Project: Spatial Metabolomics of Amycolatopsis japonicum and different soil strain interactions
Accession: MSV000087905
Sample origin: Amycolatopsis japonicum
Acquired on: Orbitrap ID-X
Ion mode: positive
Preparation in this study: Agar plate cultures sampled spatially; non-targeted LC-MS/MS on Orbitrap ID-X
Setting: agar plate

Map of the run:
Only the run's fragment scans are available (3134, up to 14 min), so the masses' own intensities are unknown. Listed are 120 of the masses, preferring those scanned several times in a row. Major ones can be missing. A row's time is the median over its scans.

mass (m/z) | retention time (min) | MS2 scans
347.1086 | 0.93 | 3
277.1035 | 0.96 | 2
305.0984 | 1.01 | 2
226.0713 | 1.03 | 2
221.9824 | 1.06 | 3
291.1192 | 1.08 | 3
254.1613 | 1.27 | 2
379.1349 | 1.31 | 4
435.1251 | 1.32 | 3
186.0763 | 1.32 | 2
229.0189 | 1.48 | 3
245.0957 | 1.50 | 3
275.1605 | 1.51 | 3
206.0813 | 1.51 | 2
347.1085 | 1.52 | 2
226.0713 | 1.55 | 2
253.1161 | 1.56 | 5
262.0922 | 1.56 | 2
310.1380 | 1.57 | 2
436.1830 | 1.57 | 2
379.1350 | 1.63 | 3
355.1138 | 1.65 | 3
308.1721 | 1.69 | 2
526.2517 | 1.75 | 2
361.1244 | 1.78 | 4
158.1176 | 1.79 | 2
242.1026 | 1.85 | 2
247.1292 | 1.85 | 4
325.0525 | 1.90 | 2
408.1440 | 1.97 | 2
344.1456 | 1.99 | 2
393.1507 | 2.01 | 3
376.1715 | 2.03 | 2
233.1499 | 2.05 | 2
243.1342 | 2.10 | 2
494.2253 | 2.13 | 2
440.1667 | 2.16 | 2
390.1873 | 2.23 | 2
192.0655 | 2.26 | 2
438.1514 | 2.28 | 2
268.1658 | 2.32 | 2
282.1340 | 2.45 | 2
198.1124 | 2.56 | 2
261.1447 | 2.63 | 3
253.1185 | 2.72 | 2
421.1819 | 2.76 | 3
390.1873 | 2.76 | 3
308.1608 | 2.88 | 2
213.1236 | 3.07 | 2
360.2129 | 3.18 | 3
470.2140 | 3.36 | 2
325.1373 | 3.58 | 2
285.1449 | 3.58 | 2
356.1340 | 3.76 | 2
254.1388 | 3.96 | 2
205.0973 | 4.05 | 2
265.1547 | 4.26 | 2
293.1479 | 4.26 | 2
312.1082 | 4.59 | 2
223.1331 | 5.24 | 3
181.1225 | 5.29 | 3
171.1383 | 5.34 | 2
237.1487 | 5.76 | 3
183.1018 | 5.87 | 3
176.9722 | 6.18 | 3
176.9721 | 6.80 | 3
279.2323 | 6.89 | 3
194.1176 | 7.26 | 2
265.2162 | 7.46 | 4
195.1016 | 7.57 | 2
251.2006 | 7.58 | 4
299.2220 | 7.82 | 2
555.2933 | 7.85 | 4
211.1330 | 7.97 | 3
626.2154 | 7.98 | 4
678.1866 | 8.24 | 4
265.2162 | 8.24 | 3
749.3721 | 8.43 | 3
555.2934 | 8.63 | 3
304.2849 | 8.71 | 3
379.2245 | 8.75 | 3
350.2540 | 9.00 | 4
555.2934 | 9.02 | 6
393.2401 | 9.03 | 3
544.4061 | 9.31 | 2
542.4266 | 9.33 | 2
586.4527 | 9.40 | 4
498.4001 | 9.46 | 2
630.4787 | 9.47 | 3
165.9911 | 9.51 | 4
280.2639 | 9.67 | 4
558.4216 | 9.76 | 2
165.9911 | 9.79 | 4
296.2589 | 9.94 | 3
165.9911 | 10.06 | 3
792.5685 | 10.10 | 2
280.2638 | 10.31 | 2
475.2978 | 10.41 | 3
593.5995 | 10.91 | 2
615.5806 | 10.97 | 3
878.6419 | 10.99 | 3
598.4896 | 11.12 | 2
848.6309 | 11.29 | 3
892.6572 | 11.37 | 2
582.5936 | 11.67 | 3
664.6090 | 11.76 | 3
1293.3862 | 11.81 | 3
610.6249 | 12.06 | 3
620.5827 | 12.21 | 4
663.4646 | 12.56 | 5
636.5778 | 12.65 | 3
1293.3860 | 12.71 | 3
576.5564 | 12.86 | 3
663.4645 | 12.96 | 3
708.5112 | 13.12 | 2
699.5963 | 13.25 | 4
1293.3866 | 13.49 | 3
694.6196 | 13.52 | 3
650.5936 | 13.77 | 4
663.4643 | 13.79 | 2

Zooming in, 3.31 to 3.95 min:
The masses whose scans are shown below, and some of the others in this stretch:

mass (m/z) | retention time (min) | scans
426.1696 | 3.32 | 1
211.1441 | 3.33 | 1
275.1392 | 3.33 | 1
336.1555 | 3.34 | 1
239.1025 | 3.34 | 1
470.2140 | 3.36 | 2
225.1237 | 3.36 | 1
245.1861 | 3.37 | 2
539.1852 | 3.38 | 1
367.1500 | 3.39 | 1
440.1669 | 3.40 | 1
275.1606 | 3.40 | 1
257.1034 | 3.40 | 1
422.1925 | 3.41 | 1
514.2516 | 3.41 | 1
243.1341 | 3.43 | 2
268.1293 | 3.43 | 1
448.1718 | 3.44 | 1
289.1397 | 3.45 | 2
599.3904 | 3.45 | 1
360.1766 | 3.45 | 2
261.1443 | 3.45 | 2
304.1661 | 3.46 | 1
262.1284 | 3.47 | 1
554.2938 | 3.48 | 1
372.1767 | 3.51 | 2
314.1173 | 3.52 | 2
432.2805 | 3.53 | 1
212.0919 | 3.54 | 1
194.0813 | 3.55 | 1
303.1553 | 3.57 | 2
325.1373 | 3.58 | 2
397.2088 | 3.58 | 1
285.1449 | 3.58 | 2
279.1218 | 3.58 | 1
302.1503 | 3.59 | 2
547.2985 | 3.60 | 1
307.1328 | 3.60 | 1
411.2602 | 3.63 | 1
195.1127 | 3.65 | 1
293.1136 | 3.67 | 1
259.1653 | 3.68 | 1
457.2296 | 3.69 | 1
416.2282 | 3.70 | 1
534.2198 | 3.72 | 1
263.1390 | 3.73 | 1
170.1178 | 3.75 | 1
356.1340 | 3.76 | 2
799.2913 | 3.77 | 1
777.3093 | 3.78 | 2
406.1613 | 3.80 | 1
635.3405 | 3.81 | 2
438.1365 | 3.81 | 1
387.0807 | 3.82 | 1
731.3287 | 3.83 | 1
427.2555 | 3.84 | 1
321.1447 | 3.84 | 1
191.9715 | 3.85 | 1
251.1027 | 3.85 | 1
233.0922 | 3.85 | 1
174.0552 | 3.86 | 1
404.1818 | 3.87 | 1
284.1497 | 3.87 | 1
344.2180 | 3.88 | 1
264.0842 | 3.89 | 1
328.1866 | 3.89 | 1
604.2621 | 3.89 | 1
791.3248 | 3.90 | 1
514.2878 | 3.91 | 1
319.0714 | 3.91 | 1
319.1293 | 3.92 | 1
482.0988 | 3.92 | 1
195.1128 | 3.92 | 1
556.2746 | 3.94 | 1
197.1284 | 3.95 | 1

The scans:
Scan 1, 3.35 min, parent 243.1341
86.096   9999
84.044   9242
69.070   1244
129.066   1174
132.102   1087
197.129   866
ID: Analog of Pro-ile (CCC(C)C(NC(=O)C1CCCN1)C(=O)O); mass difference +13.9793, +O -H2. Ion C11H19N2O4+, neutral C11H18N2O4. Likely change: CH2 oxidized to a carbonyl. The link is tentative.
Fragment ions: 69.070 C5H9+; 84.044 C4H6NO+; 86.096 C5H12N+; 132.102 C6H14NO2+; 197.129 C10H17N2O2+

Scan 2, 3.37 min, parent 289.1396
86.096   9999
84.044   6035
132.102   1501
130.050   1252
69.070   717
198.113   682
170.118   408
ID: C12H21N2O6+; most likely C12H20N2O6 as [M+H]+. No structure assigned. Confidence 0.99. Likely class: Carboxylic acids and derivatives.
Fragment ions: 69.070 C5H9+; 84.044 C4H6NO+; 86.096 C5H12N+; 130.050 C5H8NO3+; 132.102 C6H14NO2+; 170.118 C9H16NO2+; 198.113 C10H16NO3+

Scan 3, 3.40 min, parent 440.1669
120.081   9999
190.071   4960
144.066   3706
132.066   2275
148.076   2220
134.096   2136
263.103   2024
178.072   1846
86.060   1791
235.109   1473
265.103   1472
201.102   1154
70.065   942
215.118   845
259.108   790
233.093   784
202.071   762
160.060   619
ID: Best ion formula, uncertain: C19H26N3O9+. Confidence 0.57.
Fragment ions: 70.065 C4H8N+; 86.060 C4H8NO+; 120.081 C8H10N+; 132.066 C5H10NO3+; 134.096 C9H12N+; 144.066 C6H10NO3+; 148.076 C9H10NO+; 160.060 C6H10NO4+; 178.072 C6H12NO5+; 190.071 C7H12NO5+; 201.102 C12H13N2O+; 202.071 C8H12NO5+; 215.118 C13H15N2O+; 233.093 C12H13N2O3+; 235.109 C12H15N2O3+; 259.108 C14H15N2O3+; 263.103 C13H15N2O4+; 265.103 C9H17N2O7+

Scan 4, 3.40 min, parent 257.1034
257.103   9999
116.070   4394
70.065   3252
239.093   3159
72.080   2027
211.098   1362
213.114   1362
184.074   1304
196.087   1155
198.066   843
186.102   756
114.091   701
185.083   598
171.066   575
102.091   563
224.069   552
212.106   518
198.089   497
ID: C13H13N4O2+; most likely C13H12N4O2 as [M+H]+. No structure assigned. Confidence 0.84.
Fragment ions: 70.065 C4H8N+; 171.066 C9H7N4+; 185.083 C10H9N4+; 186.102 C11H12N3+; 196.087 C12H10N3+; 198.066 C11H8N3O+; 211.098 C12H11N4+; 212.106 C12H12N4+•; 213.114 C12H13N4+; 224.069 C12H8N4O+•; 239.093 C13H11N4O+; 257.103 C13H13N4O2+ precursor

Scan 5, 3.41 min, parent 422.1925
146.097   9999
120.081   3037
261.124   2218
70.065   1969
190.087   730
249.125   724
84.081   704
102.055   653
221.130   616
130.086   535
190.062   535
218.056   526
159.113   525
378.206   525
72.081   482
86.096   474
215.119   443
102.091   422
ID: Best ion formula, uncertain: C20H28N3O7+. Confidence 0.51.
Fragment ions: 70.065 C4H8N+; 72.081 C4H10N+; 84.081 C5H10N+; 86.096 C5H12N+; 102.055 C4H8NO2+; 102.091 C5H12NO+; 120.081 C8H10N+; 130.086 C6H12NO2+; 146.097 C10H12N+; 159.113 C7H15N2O2+; 190.087 C11H12NO2+; 218.056 C10H8N3O3+; 261.124 C14H17N2O3+

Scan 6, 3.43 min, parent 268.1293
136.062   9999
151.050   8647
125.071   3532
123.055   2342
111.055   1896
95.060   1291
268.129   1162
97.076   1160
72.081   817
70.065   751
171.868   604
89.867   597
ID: Small ions: 136.062 C5H6N5+, 125.071 C6H9N2O+, 123.055 C6H7N2O+, 111.055 C5H7N2O+, 97.076 C5H9N2+, 95.060 C5H7N2+, 72.081 C4H10N+, 70.065 C4H8N+. Formula: undetermined. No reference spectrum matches.

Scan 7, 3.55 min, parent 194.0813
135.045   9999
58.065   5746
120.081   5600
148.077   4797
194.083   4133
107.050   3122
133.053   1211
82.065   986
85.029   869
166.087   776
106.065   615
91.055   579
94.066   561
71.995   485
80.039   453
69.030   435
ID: [M+H]+ of C10H11NO3; best candidate, uncertain: Phenylacetylglycine, O=C(O)CNC(=O)Cc1ccccc1. Confidence 0.60.
Candidates for C10H11NO3 [M+H]+, with the chance of each: Phenylacetylglycine, O=C(O)CNC(=O)Cc1ccccc1, p=0.60; N-Formyl-phenylalanine, O=CNC(Cc1ccccc1)C(=O)O, p=0.08; something else, p=0.32
Fragment ions: 58.065 C3H8N+; 82.065 C5H8N+; 85.029 C4H5O2+; 91.055 C7H7+; 94.066 C6H8N+; 106.065 C7H8N+; 107.050 C7H7O+; 120.081 C8H10N+; 133.053 C8H7NO+•; 135.045 C8H7O2+; 166.087 C9H12NO2+; 194.083 C10H12NO3+ precursor

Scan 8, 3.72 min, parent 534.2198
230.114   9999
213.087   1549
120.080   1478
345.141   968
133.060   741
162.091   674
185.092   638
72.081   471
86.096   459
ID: Small ions: 120.080 C8H10N+. Formula: undetermined. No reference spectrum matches.

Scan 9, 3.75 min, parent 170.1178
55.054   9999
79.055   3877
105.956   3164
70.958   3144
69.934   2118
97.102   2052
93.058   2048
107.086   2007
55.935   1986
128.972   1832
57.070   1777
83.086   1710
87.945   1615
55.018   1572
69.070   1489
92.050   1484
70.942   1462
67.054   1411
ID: C9H16NO2+; most likely C9H15NO2 as [M+H]+. No structure assigned. Confidence 0.74.
Fragment ions: 55.018 C3H3O+; 55.054 C4H7+; 57.070 C4H9+; 67.054 C5H7+; 69.070 C5H9+; 79.055 C6H7+; 83.086 C6H11+; 92.050 C6H6N+; 93.058 C6H7N+•; 97.102 C7H13+; 107.086 C8H11+

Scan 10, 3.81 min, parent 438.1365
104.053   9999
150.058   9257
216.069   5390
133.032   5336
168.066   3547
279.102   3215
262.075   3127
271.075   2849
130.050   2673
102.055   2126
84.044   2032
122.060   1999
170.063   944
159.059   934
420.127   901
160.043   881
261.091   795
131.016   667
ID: C16H28N3O7S2+; most likely C16H27N3O7S2 as [M+H]+. No structure assigned. Confidence 0.97. Likely class: Carboxylic acids and derivatives.
Candidates for C16H27N3O7S2 [M+H]+, with the chance of each: CSCCC(NC(=O)CCC(NC(=O)C(CCSC)NC=O)C(=O)O)C(=O)O (in silico), p=0.18; something else, p=0.82
Fragment ions: 84.044 C4H6NO+; 102.055 C4H8NO2+; 104.053 C4H10NS+; 122.060 C7H8NO+; 130.050 C5H8NO3+; 131.016 C5H7O2S+; 133.032 C5H9O2S+; 150.058 C5H12NO2S+; 159.059 C6H11N2OS+; 160.043 C6H10NO2S+; 168.066 C8H10NO3+; 170.063 C8H12NOS+; 216.069 C9H14NO3S+; 261.091 C10H17N2O4S+; 262.075 C10H16NO5S+; 271.075 C11H15N2O4S+; 420.127 C16H26N3O6S2+

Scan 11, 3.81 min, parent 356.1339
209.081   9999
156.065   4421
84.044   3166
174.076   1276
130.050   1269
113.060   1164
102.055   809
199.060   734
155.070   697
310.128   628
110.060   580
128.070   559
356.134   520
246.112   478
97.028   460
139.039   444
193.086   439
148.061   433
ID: C16H22NO8+; most likely C16H21NO8 as [M+H]+. No structure assigned. Confidence 0.97. Likely class: Carboxylic acids and derivatives.
Fragment ions: 84.044 C4H6NO+; 97.028 C5H5O2+; 102.055 C4H8NO2+; 110.060 C6H8NO+; 113.060 C6H9O2+; 128.070 C6H10NO2+; 130.050 C5H8NO3+; 139.039 C7H7O3+; 148.061 C5H10NO4+; 155.070 C8H11O3+; 156.065 C7H10NO3+; 174.076 C7H12NO4+; 193.086 C11H13O3+; 199.060 C9H11O5+; 209.081 C11H13O4+; 246.112 C14H16NO3+; 310.128 C15H20NO6+; 356.134 C16H22NO8+ precursor

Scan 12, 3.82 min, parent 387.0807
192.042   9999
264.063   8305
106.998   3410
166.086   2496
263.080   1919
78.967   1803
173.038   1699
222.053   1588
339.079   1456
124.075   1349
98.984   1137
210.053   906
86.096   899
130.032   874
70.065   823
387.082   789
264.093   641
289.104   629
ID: Small ions: 166.086 C9H12NO2+, 124.075 C7H10NO+, 86.096 C5H12N+, 70.065 C4H8N+. Ranked ion formulas (unconfirmed): C16H16N2NaO8+, score 0.22. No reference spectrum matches.

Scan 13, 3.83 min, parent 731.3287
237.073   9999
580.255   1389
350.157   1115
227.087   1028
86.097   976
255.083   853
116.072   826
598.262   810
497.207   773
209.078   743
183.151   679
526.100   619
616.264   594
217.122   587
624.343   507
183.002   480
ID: Small ions: 86.097 C5H12N+. Ranked ion formulas (unconfirmed): C40H51N4O5S2+, score 0.10. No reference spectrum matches.

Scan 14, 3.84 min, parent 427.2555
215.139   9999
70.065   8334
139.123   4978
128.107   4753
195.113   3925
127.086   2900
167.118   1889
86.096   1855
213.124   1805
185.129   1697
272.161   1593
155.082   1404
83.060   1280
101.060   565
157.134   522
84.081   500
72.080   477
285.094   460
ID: C20H35N4O6+; most likely C20H34N4O6 as [M+H]+. No structure assigned. Confidence 0.87. Likely class: Polypeptides.
Candidates for C20H34N4O6 [M+H]+, with the chance of each: CC(=O)NC(CC(C)C)C(=O)NCC(=O)N1CCCC1C(=O)NC(C(=O)O)C(C)C (in silico), p=0.12; something else, p=0.88
Fragment ions: 70.065 C4H8N+; 72.080 C4H10N+; 83.060 C4H7N2+; 84.081 C5H10N+; 86.096 C5H12N+; 101.060 C5H9O2+; 127.086 C6H11N2O+; 128.107 C7H14NO+; 139.123 C8H15N2+; 155.082 C7H11N2O2+; 157.134 C8H17N2O+; 167.118 C9H15N2O+; 185.129 C9H17N2O2+; 195.113 C10H15N2O2+; 213.124 C10H17N2O3+; 215.139 C10H19N2O3+; 272.161 C12H22N3O4+

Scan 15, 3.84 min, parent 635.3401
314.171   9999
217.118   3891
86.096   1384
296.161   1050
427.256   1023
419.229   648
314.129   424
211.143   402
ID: C30H47N6O9+; most likely C30H46N6O9 as [M+H]+. No structure assigned. Confidence 0.94. Likely class: Polypeptides.
Candidates for C30H46N6O9 [M+H]+, with the chance of each: CC(C)CC(NC(=O)C1CCCN1C(=O)C1CCC(=O)N1)C(=O)N1CCCC1C(=O)N1CCCC1C(=O)NC(C(=O)O)C(C)O (in silico), p=0.13; CCC(C)C(NC(=O)C1CCCN1C(=O)C1CCC(=O)N1)C(=O)N1CCCC1C(=O)N1CCCC1C(=O)NC(C(=O)O)C(C)O (in silico), p=0.03; something else, p=0.84
Fragment ions: 86.096 C5H12N+; 211.143 C11H19N2O2+; 217.118 C9H17N2O4+; 314.129 C20H16N3O+; 314.171 C14H24N3O5+; 419.229 C21H31N4O5+; 427.256 C20H35N4O6+

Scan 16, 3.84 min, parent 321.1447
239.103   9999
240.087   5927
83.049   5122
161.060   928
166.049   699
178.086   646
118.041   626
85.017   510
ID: C16H21N2O5+; most likely C16H20N2O5 as [M+H]+. No structure assigned. Confidence 0.73.
Fragment ions: 83.049 C5H7O+; 161.060 C10H9O2+; 166.049 C8H8NO3+; 178.086 C10H12NO2+; 239.103 C11H15N2O4+; 240.087 C11H14NO5+

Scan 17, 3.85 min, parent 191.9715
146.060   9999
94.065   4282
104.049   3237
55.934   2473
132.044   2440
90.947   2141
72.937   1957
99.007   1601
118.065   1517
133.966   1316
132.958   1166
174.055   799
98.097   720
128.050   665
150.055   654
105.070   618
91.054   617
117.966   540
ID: Formula: undetermined. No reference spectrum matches.

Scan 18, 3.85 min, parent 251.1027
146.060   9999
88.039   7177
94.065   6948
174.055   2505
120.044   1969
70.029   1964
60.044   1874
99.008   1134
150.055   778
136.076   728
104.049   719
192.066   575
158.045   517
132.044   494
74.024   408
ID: [M+H]+ of C12H14N2O4; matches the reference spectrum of c1cccc(N)c1C(=O)CC(NC(C)=O)C(=O)O.
Fragment ions: 60.044 C2H6NO+; 70.029 C3H4NO+; 74.024 C2H4NO2+; 88.039 C3H6NO2+; 94.065 C6H8N+ from *c1ccccc1N; 99.008 C4H3O3+; 104.049 C7H6N+; 120.044 C7H6NO+ from *C(=O)c1ccccc1N; 132.044 C8H6NO+; 136.076 C8H10NO+ from *CC(=O)c1ccccc1N; 146.060 C9H8NO+; 150.055 C8H8NO2+; 158.045 C6H8NO4+ from *C(=O)CC(NC(C)=O)C(=O)O; 174.055 C10H8NO2+; 192.066 C10H10NO3+ from *C(CC(=O)c1ccccc1N)C(=O)O

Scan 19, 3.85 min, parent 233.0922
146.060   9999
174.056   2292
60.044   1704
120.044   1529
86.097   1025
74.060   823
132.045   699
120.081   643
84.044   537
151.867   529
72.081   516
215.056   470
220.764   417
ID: Comes out with scan 18, and together they fit one molecule, C12H14N2O4, as [M+H]+ there and [M+H-H2O]+ here. The ion is then C12H13N2O3+.
Fragment ions: 60.044 C2H6NO+; 74.060 C3H8NO+; 84.044 C4H6NO+; 120.044 C7H6NO+; 120.081 C8H10N+; 132.045 C8H6NO+; 146.060 C9H8NO+; 174.056 C10H8NO2+

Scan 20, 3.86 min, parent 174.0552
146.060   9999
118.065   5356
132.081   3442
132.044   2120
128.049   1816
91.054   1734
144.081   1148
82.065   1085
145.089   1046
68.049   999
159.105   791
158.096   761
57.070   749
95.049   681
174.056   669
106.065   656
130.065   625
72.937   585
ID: The ion is C10H8NO2+. Possibly formed in the source. Confidence 1.00.
Fragment ions: 91.054 C7H7+; 118.065 C8H8N+; 128.049 C9H6N+; 130.065 C9H8N+; 132.044 C8H6NO+; 146.060 C9H8NO+; 174.056 C10H8NO2+ precursor

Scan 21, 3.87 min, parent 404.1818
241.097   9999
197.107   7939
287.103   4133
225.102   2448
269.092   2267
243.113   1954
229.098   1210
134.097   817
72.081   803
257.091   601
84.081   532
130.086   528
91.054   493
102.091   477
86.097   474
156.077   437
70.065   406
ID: Ranked ion formulas (unconfirmed): C20H26N3O6+, score 0.79. The first would be C20H25N3O6 as [M+H]+. Assuming C20H26N3O6+: assigned ions: 287.103 C15H15N2O4+, 269.092 C15H13N2O3+, 257.091 C14H13N2O3+, 243.113 C14H15N2O2+, 241.097 C14H13N2O2+, 229.098 C13H13N2O2+, 225.102 C14H13N2O+, 197.107 C13H13N2+, 156.077 C6H10N3O2+, 134.097 C9H12N+, 130.086 C6H12NO2+, 102.091 C5H12NO+, 91.054 C7H7+, 86.097 C5H12N+, 84.081 C5H10N+, 72.081 C4H10N+, 70.065 C4H8N+. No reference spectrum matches.

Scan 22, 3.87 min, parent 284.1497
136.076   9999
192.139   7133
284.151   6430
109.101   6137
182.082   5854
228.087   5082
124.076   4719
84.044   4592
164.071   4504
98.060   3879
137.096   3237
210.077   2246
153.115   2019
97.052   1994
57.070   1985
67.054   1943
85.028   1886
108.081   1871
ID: The ion is C14H22NO5+. Confidence 0.99. Likely class: Carboxylic acids and derivatives.
Fragment ions: 57.070 C4H9+; 67.054 C5H7+; 84.044 C4H6NO+; 85.028 C4H5O2+; 98.060 C5H8NO+; 108.081 C7H10N+; 109.101 C8H13+; 124.076 C7H10NO+; 136.076 C8H10NO+; 137.096 C9H13O+; 164.071 C9H10NO2+; 182.082 C9H12NO3+; 192.139 C12H18NO+; 210.077 C10H12NO4+; 228.087 C10H14NO5+; 284.151 C14H22NO5+ precursor

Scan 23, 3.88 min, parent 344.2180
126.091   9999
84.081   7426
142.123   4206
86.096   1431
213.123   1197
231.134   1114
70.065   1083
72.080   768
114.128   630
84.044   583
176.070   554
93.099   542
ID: Best ion formula, uncertain: C16H30N3O5+. This ion alone may not settle the call. Confidence 0.50.
Fragment ions: 70.065 C4H8N+; 72.080 C4H10N+; 84.044 C4H6NO+; 84.081 C5H10N+; 86.096 C5H12N+; 114.128 C7H16N+; 126.091 C7H12NO+; 142.123 C8H16NO+; 176.070 C10H10NO2+; 213.123 C10H17N2O3+; 231.134 C10H19N2O4+

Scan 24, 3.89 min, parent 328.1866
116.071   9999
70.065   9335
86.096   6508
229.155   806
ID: C15H26N3O5+; most likely C15H25N3O5 as [M+H]+. No structure assigned. Confidence 1.00.
Fragment ions: 70.065 C4H8N+; 86.096 C5H12N+; 116.071 C5H10NO2+; 229.155 C11H21N2O3+

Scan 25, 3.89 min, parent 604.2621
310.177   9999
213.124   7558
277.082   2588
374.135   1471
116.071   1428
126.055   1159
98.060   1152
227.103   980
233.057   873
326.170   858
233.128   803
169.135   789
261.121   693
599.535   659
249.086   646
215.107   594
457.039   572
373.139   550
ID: Small ions: 126.055 C6H8NO2+, 116.071 C5H10NO2+, 98.060 C5H8NO+. Formula: undetermined. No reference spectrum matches.

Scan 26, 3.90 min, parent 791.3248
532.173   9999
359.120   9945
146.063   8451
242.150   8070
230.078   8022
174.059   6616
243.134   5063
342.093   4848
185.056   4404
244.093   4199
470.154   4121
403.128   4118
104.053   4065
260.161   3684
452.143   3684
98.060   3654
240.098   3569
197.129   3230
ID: Small ions: 98.060 C5H8NO+. Formula: undetermined. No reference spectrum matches.

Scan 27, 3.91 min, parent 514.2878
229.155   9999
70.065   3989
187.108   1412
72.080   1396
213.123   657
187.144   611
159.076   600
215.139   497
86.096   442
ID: The ion is C23H40N5O8+. Confidence 0.99.
Fragment ions: 70.065 C4H8N+; 72.080 C4H10N+; 86.096 C5H12N+; 159.076 C6H11N2O3+; 187.108 C8H15N2O3+; 187.144 C9H19N2O2+; 213.123 C10H17N2O3+; 215.139 C10H19N2O3+; 229.155 C11H21N2O3+

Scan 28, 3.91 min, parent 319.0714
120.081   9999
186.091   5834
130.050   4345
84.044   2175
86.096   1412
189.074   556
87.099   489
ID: Small ions: 130.050 C5H8NO3+, 86.096 C5H12N+, 84.044 C4H6NO+. Formula: undetermined. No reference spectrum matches.

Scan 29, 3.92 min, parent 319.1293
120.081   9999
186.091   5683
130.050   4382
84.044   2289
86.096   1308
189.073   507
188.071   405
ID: The ion is C16H19N2O5+. Confidence 0.93. Likely class: Carboxylic acids and derivatives.
Candidates, with the chance of each: CC(=O)NC(CCC(=O)NC(Cc1ccccc1)C(=O)O)C(=O)O as [M+H-H2O]+ (in silico), p=0.13; CC(=O)NC(Cc1ccccc1)C(=O)NC(CCC(=O)O)C(=O)O as [M+H-H2O]+, p=0.07; CC(=O)NC(Cc1ccccc1)C(=O)N1C(=O)CCC1C(=O)O as [M+H]+ (in silico), p=0.04; something else, p=0.76
Fragment ions: 84.044 C4H6NO+; 86.096 C5H12N+; 120.081 C8H10N+; 130.050 C5H8NO3+; 186.091 C12H12NO+; 188.071 C11H10NO2+

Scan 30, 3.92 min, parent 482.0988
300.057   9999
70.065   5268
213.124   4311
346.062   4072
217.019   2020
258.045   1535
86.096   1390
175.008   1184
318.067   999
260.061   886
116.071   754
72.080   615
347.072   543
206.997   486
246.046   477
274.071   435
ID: Small ions: 116.071 C5H10NO2+, 86.096 C5H12N+, 72.080 C4H10N+, 70.065 C4H8N+. Formula: undetermined. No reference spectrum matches.

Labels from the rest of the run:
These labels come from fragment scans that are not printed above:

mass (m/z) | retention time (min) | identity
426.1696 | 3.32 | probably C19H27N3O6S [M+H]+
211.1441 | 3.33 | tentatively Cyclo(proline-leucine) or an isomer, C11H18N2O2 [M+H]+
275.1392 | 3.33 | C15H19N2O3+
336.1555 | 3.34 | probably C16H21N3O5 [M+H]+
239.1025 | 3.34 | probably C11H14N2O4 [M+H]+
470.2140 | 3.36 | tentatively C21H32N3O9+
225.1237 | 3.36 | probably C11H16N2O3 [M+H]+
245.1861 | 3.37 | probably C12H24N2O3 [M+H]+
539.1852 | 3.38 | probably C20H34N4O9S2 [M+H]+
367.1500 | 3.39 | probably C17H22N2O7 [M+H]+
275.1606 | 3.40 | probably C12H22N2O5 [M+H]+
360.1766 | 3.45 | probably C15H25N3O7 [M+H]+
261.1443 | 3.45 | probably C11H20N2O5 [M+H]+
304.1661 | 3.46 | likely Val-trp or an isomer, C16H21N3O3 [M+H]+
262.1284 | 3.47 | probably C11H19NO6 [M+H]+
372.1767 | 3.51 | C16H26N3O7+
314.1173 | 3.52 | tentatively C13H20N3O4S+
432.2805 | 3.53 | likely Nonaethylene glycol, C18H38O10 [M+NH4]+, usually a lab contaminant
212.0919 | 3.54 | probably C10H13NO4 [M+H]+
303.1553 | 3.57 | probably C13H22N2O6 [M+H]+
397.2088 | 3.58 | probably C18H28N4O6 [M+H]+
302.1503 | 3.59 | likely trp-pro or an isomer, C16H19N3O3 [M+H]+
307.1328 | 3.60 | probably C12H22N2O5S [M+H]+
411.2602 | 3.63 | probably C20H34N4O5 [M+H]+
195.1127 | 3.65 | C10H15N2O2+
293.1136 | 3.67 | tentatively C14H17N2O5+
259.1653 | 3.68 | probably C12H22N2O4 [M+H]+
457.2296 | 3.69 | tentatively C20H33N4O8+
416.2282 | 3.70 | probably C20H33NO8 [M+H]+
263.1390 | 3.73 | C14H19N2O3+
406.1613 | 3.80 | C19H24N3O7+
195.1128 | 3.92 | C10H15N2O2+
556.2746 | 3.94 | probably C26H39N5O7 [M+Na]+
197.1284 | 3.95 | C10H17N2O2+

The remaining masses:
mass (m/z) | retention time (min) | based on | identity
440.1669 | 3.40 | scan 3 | tentatively C19H26N3O9+
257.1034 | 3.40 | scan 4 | probably C13H12N4O2 [M+H]+
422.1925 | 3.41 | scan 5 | tentatively C20H28N3O7+
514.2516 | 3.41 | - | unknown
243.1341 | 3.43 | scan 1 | C11H19N2O4+
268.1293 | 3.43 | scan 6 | unknown
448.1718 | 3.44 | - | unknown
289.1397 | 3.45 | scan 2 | probably C12H20N2O6 [M+H]+
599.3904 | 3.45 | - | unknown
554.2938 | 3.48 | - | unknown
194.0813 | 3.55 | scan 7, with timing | tentatively Phenylacetylglycine, C10H11NO3 [M+H]+, though it may just be [M+H-H2O]+ of the molecule that gives 212.0919 (C10H13NO4)
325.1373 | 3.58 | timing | probably [M+Na]+ of the molecule that gives 303.1553 (C13H22N2O6)
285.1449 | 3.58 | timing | probably [M+H-H2O]+ of the molecule that gives 303.1553 (C13H22N2O6)
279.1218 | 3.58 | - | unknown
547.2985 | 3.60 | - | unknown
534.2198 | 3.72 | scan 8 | unknown
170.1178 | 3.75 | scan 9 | probably C9H15NO2 [M+H]+
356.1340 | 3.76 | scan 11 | probably C16H21NO8 [M+H]+
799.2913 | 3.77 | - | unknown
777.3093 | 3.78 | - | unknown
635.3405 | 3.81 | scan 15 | probably C30H46N6O9 [M+H]+
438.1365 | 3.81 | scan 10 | probably C16H27N3O7S2 [M+H]+
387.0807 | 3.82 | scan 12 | unknown
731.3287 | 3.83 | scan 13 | unknown
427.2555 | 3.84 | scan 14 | probably C20H34N4O6 [M+H]+
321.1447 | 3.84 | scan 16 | probably C16H20N2O5 [M+H]+
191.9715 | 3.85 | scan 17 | unknown
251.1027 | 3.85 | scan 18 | putatively CC(=O)NC(CC(=O)c1ccccc1N)C(=O)O, C12H14N2O4 [M+H]+
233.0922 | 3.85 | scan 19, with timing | probably [M+H-H2O]+ of the molecule that gives 251.1027 (putatively CC(=O)NC(CC(=O)c1ccccc1N)C(=O)O)
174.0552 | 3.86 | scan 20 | C10H8NO2+
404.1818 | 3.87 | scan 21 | unknown
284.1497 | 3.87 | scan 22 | C14H22NO5+
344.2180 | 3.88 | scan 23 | tentatively C16H30N3O5+
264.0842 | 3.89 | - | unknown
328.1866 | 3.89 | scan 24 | probably C15H25N3O5 [M+H]+
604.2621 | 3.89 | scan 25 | unknown
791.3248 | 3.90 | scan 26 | unknown
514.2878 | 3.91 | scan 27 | C23H40N5O8+
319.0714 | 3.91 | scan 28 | unknown
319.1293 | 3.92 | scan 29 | C16H19N2O5+
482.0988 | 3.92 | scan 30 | unknown

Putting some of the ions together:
- At 3.57 min, 3 masses probably come from one molecule, C13H22N2O6: 303.1553 [M+H]+, 325.1373 [M+Na]+ and 285.1449 [M+H-H2O]+.
- At 3.85 min, 2 masses probably come from one molecule, putatively CC(=O)NC(CC(=O)c1ccccc1N)C(=O)O (C12H14N2O4): 251.1027 [M+H]+ and 233.0922 [M+H-H2O]+.